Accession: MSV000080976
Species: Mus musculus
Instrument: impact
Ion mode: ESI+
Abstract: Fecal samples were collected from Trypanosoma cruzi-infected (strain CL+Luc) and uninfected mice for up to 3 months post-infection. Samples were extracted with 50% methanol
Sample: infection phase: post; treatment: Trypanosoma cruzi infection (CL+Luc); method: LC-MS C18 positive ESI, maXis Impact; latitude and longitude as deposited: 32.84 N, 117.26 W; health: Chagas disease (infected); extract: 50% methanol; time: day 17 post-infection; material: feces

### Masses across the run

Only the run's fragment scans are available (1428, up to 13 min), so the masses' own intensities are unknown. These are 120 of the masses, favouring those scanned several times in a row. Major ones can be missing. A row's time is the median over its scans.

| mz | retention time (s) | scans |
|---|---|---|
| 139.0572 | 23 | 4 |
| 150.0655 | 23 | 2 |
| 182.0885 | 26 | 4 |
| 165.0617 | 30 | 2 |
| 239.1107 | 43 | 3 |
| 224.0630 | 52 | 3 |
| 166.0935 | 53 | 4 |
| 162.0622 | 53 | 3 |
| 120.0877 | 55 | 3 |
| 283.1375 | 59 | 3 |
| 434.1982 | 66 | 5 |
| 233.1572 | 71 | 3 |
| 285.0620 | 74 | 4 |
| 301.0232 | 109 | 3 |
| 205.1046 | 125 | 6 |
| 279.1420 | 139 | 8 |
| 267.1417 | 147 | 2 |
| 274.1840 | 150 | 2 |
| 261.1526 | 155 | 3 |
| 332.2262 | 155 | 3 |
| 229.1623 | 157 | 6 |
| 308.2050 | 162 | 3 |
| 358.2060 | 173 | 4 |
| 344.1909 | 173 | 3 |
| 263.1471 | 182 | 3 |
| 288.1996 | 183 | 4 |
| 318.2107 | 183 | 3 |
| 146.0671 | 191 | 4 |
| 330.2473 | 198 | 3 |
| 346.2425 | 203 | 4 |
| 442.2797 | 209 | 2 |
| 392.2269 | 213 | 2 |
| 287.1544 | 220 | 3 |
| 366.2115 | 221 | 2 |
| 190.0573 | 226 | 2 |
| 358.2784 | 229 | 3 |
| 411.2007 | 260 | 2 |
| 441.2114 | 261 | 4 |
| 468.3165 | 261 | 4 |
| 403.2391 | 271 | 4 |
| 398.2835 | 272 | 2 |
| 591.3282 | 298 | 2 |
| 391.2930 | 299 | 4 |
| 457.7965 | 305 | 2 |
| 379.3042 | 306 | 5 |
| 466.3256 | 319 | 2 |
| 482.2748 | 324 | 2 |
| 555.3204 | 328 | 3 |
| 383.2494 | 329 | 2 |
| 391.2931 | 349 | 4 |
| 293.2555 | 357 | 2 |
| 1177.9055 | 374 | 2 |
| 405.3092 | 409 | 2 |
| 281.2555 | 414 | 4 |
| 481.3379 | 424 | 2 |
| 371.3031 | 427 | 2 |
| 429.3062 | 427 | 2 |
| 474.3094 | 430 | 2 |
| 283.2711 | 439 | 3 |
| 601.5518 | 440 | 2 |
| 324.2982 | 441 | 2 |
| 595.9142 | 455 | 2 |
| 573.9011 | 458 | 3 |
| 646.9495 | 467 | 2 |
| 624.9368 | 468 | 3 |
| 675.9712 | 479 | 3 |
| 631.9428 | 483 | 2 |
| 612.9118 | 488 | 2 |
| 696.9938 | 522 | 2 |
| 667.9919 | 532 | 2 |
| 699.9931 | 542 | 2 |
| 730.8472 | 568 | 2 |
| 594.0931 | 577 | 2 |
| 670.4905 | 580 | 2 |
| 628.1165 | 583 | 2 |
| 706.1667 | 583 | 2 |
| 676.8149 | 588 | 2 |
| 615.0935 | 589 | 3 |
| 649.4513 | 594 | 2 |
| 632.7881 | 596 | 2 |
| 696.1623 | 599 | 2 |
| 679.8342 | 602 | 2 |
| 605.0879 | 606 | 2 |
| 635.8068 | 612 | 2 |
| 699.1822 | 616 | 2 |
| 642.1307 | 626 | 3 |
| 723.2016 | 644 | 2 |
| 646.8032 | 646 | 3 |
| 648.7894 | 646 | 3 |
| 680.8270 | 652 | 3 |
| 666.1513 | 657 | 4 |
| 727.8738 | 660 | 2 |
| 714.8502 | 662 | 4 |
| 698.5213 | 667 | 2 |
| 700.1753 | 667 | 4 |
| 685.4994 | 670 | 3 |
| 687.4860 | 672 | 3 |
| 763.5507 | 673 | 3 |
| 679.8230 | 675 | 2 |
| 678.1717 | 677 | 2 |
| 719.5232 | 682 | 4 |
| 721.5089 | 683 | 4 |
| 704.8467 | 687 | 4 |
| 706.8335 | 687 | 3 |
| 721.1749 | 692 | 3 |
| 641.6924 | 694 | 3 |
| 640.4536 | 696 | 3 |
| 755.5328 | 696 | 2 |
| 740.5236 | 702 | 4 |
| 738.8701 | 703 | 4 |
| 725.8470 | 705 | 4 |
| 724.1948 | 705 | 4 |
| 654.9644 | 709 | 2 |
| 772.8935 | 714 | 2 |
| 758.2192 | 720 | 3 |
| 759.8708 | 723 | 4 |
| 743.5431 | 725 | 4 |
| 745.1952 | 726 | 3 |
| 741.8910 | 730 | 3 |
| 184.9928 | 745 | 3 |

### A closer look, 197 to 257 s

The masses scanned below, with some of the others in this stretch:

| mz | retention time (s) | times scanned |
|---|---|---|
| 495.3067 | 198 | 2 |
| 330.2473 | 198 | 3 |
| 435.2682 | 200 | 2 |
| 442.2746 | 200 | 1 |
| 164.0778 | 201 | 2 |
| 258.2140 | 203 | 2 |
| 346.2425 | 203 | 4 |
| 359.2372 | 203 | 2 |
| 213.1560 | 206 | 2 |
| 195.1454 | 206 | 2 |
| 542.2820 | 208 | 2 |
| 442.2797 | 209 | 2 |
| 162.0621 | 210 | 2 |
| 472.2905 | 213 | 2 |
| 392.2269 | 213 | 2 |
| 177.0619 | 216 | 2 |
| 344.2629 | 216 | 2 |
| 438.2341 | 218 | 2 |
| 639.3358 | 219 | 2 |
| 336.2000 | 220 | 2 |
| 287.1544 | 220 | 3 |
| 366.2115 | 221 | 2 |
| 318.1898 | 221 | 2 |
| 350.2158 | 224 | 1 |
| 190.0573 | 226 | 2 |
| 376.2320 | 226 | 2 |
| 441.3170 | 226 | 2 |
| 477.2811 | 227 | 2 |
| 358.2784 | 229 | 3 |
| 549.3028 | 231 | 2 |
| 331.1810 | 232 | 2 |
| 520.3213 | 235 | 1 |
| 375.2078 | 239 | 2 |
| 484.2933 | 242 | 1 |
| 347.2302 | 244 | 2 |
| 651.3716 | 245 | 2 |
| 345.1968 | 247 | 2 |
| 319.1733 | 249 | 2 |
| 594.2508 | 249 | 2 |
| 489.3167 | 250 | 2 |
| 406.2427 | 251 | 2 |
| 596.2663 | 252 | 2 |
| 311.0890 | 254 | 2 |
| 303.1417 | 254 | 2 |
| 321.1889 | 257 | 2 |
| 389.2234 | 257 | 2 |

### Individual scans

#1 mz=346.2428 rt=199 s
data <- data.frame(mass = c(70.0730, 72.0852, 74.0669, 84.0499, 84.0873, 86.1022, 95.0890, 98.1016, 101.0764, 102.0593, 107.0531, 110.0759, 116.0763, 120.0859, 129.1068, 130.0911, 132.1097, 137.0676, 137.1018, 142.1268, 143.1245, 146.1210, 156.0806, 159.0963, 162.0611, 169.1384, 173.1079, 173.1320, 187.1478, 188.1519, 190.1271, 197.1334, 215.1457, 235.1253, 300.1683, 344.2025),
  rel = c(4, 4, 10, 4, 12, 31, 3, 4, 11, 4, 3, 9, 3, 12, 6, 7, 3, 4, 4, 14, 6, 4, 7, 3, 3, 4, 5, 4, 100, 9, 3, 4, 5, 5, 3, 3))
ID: Tentative composition C21H32NO3+. This scan alone may not settle the call. Confidence 0.67.
Fragment ions:
- 156.0806 C11H10N+
- 187.1478 C14H19+
- 197.1334 C15H17+
- 215.1457 C15H19O+

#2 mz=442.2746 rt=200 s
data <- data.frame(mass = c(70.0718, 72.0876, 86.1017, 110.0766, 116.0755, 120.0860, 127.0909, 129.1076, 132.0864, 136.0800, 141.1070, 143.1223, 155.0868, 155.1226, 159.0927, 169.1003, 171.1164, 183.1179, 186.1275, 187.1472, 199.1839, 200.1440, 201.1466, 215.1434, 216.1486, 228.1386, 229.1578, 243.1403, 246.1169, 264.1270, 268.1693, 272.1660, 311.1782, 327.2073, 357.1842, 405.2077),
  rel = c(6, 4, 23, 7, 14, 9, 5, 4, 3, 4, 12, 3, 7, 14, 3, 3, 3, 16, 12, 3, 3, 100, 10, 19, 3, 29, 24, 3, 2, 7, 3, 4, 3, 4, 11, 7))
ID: Likely formula C25H35N3O4 ([M+H]+, ion C25H36N3O4+). Confidence 0.78. Class: Phenols. This scan alone may not settle the call.
Fragment ions:
- 155.0868 C12H11+
- 183.1179 C14H15+
- 186.1275 C13H16N+
- 200.1440 C14H18N+
- 215.1434 C15H19O+
- 228.1386 C15H18NO+
- 229.1578 C11H21N2O3+
- 327.2073 C20H27N2O2+
- 357.1842 C20H25N2O4+
Structure candidates for C25H35N3O4 [M+H]+, most likely first:
- NCCCCN(CCCNC(=O)CCc1ccc(O)cc1)C(=O)CCc1ccc(O)cc1 (in silico) 9%
- O=C(CCc1ccc(O)cc1)NCCCCNCCCNC(=O)CCc1ccc(O)cc1 (in silico) 4%
- something else 87%

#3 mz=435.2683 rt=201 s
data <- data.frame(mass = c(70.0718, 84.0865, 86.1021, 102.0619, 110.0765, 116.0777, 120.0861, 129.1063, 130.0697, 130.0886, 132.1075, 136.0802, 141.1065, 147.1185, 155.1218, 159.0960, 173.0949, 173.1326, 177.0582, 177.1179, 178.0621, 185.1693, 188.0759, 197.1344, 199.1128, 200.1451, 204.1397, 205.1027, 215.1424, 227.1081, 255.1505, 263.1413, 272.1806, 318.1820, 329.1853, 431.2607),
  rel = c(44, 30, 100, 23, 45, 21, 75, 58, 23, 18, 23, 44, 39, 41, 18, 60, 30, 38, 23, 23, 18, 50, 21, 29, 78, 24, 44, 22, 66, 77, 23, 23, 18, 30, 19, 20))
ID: By mass alone: 147.1185 C11H15+, 130.0886 C6H12NO2+.

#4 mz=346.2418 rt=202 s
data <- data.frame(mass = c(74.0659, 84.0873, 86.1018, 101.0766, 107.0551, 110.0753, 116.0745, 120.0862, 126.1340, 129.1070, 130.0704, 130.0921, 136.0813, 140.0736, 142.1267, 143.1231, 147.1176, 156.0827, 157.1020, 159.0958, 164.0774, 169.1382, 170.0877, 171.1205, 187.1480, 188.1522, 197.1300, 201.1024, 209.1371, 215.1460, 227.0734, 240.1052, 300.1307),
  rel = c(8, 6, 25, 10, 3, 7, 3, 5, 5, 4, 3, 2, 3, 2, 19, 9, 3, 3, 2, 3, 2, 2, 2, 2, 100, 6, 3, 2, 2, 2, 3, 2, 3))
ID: Tentative composition C21H32NO3+. This scan alone may not settle the call. Confidence 0.64.
Fragment ions:
- 187.1480 C14H19+

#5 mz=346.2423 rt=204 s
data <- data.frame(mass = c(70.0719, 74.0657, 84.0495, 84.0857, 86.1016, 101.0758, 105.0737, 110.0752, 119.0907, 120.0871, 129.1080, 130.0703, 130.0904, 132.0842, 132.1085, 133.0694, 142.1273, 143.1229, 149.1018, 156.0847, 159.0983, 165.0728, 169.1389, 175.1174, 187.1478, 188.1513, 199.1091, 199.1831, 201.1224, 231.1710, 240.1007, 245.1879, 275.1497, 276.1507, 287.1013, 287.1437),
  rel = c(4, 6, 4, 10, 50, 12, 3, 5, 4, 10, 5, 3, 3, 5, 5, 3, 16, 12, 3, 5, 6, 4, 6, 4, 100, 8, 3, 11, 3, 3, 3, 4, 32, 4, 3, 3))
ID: Tentative composition C21H32NO3+. This scan alone may not settle the call.

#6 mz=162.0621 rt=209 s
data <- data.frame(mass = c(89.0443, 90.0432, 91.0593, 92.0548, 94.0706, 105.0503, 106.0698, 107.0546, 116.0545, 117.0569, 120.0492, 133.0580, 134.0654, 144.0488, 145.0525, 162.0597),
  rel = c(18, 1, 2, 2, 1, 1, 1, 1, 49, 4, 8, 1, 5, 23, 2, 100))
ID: Likely formula C6H11NO2S ([M+H]+, ion C6H12NO2S+). Confidence 0.85.
Fragment ions:
- 116.0545 C5H10NS+
- 120.0492 C4H10NOS+
- 134.0654 C5H12NOS+
- 144.0488 C6H10NOS+
- 162.0597 C6H12NO2S+ (precursor)

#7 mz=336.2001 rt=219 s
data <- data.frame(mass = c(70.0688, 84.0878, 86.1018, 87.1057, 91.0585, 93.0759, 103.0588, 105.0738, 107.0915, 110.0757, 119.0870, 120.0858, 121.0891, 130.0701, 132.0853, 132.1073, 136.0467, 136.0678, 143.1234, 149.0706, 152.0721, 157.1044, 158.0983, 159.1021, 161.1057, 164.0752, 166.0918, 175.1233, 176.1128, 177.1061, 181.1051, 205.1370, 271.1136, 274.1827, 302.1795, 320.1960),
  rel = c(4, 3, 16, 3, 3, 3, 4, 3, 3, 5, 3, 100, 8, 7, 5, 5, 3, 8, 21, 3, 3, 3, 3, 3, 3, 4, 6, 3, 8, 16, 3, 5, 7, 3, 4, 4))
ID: Candidate ion formulas, none certain: C19H30NO2S+, score 0.11.

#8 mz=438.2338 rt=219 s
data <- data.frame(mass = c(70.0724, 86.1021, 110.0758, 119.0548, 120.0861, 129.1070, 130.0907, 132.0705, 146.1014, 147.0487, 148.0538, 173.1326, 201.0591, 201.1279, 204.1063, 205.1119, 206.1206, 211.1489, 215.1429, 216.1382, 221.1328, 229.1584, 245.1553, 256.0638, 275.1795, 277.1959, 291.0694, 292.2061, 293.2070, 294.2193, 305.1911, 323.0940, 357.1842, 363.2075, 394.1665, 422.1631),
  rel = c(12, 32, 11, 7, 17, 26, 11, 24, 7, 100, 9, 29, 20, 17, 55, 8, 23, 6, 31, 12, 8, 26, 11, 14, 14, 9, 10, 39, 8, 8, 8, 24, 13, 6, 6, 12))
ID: Candidate ion formulas, none certain: C23H36NO5S+, score 0.25.

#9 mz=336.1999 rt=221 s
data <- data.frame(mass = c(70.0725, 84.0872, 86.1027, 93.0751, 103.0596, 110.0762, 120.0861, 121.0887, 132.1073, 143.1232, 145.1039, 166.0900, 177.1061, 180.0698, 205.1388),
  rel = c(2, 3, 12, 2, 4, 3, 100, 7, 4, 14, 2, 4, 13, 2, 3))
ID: Candidate ion formulas, none certain: C19H30NO2S+, score 0.09.

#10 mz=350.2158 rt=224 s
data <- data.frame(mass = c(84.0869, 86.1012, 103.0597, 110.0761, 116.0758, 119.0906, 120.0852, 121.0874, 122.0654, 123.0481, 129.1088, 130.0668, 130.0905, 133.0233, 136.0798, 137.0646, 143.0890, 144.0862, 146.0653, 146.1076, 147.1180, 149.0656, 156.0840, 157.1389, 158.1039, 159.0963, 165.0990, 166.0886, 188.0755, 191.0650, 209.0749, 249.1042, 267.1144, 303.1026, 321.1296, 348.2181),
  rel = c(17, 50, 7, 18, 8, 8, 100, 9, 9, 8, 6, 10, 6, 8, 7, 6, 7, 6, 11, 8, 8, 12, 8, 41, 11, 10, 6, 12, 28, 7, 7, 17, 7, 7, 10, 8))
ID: Tentative composition C20H32NO2S+. This scan alone may not settle the call. Some main peaks are unassigned, so the spectrum may be mixed.

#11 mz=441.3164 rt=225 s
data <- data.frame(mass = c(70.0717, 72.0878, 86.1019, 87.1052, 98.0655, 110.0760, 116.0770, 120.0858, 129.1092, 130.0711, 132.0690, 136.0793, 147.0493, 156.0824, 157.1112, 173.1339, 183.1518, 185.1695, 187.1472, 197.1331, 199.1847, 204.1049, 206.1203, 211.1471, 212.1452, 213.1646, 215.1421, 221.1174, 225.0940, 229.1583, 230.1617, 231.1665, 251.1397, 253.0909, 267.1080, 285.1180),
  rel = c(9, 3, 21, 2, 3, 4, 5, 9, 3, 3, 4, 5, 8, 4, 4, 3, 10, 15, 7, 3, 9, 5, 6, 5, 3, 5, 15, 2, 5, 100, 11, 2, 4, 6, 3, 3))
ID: Candidate ion formulas, none certain: C24H45N2O3S+, score 0.13.

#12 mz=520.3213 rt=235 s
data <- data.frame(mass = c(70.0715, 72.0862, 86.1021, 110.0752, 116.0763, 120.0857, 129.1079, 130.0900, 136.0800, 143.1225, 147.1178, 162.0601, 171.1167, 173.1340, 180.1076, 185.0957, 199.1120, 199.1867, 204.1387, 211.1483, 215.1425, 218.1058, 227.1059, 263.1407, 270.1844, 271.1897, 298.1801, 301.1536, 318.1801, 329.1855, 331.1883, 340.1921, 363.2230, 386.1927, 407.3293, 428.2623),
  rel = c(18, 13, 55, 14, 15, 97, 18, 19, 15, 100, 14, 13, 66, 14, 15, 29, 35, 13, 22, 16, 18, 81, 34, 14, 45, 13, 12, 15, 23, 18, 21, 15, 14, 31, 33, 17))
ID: By mass alone: 173.1340 C13H17+, 147.1178 C11H15+.

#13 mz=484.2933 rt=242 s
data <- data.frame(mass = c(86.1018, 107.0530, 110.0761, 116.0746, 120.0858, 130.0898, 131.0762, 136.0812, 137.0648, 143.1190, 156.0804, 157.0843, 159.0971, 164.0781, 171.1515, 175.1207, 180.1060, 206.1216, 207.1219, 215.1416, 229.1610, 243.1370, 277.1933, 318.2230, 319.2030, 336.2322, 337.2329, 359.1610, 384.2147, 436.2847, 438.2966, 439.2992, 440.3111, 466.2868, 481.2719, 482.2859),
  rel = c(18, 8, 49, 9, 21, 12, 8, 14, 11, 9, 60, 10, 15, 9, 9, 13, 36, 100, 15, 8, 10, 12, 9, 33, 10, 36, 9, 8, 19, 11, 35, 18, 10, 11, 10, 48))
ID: By mass alone: 171.1515 C9H19N2O+.

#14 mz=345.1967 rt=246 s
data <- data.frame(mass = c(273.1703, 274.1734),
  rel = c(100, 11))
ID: Candidate ion formulas, none certain: C15H29N4O3S+, score 0.09.

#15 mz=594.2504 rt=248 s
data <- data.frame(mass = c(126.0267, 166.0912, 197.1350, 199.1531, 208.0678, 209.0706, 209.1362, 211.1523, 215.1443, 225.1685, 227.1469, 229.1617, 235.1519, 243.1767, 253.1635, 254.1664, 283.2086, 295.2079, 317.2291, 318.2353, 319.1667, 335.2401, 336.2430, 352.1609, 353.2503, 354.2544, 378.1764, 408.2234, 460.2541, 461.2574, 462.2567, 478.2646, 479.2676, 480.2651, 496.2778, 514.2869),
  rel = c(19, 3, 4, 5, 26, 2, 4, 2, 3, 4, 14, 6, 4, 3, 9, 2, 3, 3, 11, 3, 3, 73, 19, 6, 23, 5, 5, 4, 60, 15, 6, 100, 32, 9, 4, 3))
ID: Likely formula C26H43NO10S2 ([M+H]+, ion C26H44NO10S2+). Confidence 0.84. Class: Steroids and steroid derivatives.
Fragment ions:
- 199.1531 C12H23S+
- 209.1362 C13H21S+
- 225.1685 C14H25S+
- 227.1469 C13H23OS+
- 253.1635 C15H25OS+
- 496.2778 C26H42NO6S+

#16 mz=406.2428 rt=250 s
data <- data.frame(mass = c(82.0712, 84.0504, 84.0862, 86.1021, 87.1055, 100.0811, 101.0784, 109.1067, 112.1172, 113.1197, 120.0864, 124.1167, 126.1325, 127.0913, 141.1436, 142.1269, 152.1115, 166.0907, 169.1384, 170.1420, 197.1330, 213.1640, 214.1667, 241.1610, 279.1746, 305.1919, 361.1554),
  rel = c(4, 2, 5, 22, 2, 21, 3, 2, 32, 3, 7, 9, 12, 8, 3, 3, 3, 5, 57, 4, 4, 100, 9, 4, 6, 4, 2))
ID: Tentative composition C17H37NNaO8+. Another ion of the same compound would help confirm this. Some main peaks are unassigned, so the spectrum may be mixed.

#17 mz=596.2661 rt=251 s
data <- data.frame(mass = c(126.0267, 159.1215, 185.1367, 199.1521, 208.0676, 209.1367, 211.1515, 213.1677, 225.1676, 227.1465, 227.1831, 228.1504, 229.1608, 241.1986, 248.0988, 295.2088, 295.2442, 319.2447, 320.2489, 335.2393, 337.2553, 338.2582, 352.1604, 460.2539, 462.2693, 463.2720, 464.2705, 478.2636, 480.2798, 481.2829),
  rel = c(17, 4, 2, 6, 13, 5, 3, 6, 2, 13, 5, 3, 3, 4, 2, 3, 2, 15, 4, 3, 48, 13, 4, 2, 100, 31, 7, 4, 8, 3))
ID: Tentatively 3-Sulfocholyltaurine, CC(CCC(=O)NCCS(=O)(=O)O)C1CCC2C3C(O)CC4CC(OS(=O)(=O)O)CCC4(C)C3CC(O)C12C or a related isomer (C26H45NO10S2, [M+H]+). Confidence 0.53. Class: Steroids and steroid derivatives.
Fragment ions:
- 159.1215 C9H19S+
- 199.1521 C12H23S+
- 209.1367 C13H21S+
- 213.1677 C13H25S+
- 227.1831 C14H27S+
Structure candidates for C26H45NO10S2 [M+H]+, most likely first:
- 3-Sulfocholyltaurine, CC(CCC(=O)NCCS(=O)(=O)O)C1CCC2C3C(O)CC4CC(OS(=O)(=O)O)CCC4(C)C3CC(O)C12C 40%
- CC(CCC(=O)NCCS(=O)(=O)O)C1CCC2C3C(OS(=O)(=O)O)CC4CC(O)CCC4(C)C3CC(O)C12C 13%
- CC(CCC(=O)NCCS(=O)(=O)O)C1CCC2C3C(OS(=O)(=O)O)C(O)C4CC(O)CCC4(C)C3CCC12C 6%
- something else 41%

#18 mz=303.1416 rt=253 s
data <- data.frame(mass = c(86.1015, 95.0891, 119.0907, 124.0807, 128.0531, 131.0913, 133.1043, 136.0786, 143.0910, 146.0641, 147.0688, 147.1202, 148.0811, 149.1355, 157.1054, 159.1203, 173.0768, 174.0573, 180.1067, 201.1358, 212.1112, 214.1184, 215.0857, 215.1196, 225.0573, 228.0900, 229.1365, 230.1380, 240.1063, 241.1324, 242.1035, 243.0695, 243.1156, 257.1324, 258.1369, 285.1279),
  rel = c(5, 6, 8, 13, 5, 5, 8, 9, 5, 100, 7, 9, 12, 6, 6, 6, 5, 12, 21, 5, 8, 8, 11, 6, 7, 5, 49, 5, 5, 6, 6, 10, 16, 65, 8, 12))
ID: Tentative composition C13H23N2O4S+. This scan alone may not settle the call. Confidence 0.63.
Fragment ions:
- 119.0907 C6H15S+
- 128.0531 C6H10NS+
- 133.1043 C7H17S+
- 136.0786 C5H14NOS+
- 143.0910 C8H15S+
- 146.0641 C6H12NOS+
- 147.1202 C8H19S+
- 148.0811 C6H14NOS+
- 157.1054 C9H17S+
- 159.1203 C9H19S+
- 173.0768 C7H13N2OS+
- 174.0573 C10H8NO2+
- 180.1067 C7H18NO2S+
- 212.1112 C11H18NOS+
- 215.0857 C9H15N2O2S+
- 215.1196 C13H15N2O+
- 225.0573 C11H13O3S+
- 229.1365 C11H21N2OS+
- 240.1063 C12H18NO2S+
- 243.0695 C11H15O4S+
- 243.1156 C11H19N2O2S+
- 257.1324 C12H21N2O2S+
- 285.1279 C13H21N2O3S+

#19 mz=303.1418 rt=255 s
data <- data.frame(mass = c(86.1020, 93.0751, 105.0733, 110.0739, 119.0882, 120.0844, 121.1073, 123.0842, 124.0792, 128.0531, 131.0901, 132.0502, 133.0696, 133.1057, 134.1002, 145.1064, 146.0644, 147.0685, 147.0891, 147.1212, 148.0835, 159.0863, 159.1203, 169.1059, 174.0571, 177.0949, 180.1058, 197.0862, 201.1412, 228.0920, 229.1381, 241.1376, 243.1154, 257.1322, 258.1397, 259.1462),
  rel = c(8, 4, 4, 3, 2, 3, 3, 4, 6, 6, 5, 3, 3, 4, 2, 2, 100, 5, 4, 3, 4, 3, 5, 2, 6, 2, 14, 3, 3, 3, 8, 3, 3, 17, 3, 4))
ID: Tentative composition C13H23N2O4S+. This scan alone may not settle the call. Confidence 0.57.
Fragment ions:
- 128.0531 C6H10NS+
- 131.0901 C7H15S+
- 146.0644 C6H12NOS+
- 159.1203 C9H19S+
- 174.0571 C10H8NO2+
- 180.1058 C7H18NO2S+
- 229.1381 C11H21N2OS+
- 257.1322 C12H21N2O2S+

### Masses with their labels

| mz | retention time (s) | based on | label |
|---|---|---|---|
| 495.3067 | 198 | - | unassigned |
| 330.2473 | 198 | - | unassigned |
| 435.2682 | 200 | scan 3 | unassigned |
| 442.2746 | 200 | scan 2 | probably C25H35N3O4 [M+H]+ |
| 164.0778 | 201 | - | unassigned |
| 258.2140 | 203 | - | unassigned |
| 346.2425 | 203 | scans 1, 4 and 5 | tentatively C21H32NO3+ |
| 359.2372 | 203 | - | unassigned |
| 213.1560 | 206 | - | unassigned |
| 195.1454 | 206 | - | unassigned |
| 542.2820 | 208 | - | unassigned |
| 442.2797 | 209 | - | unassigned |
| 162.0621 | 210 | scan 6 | probably C6H11NO2S [M+H]+ |
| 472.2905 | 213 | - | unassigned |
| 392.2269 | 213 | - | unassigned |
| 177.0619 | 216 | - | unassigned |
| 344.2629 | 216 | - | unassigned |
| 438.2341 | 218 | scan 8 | unassigned |
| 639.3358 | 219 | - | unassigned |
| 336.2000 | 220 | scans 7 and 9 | unassigned |
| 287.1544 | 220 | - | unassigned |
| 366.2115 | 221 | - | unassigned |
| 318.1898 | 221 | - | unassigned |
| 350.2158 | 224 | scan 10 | tentatively C20H32NO2S+ (the spectrum may be mixed) |
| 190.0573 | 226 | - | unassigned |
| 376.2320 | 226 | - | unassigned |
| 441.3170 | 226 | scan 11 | unassigned |
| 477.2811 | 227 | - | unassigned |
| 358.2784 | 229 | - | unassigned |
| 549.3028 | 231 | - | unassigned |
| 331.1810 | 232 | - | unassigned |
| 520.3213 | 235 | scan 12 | unassigned |
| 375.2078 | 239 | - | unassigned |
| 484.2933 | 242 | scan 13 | unassigned |
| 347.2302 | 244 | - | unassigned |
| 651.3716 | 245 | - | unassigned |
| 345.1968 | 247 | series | likely an ethoxylated polymer, in a series 44.026 Da apart in neutral mass |
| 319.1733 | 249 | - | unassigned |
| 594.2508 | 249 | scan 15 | probably C26H43NO10S2 [M+H]+ |
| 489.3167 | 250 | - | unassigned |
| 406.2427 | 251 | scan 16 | tentatively C17H37NNaO8+ (the spectrum may be mixed) |
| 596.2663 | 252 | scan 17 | tentatively 3-Sulfocholyltaurine or an isomer, C26H45NO10S2 [M+H]+ |
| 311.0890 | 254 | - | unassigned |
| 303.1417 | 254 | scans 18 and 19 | tentatively C13H23N2O4S+ |
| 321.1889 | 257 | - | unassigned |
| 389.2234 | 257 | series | likely an ethoxylated polymer, in a series 44.026 Da apart in neutral mass |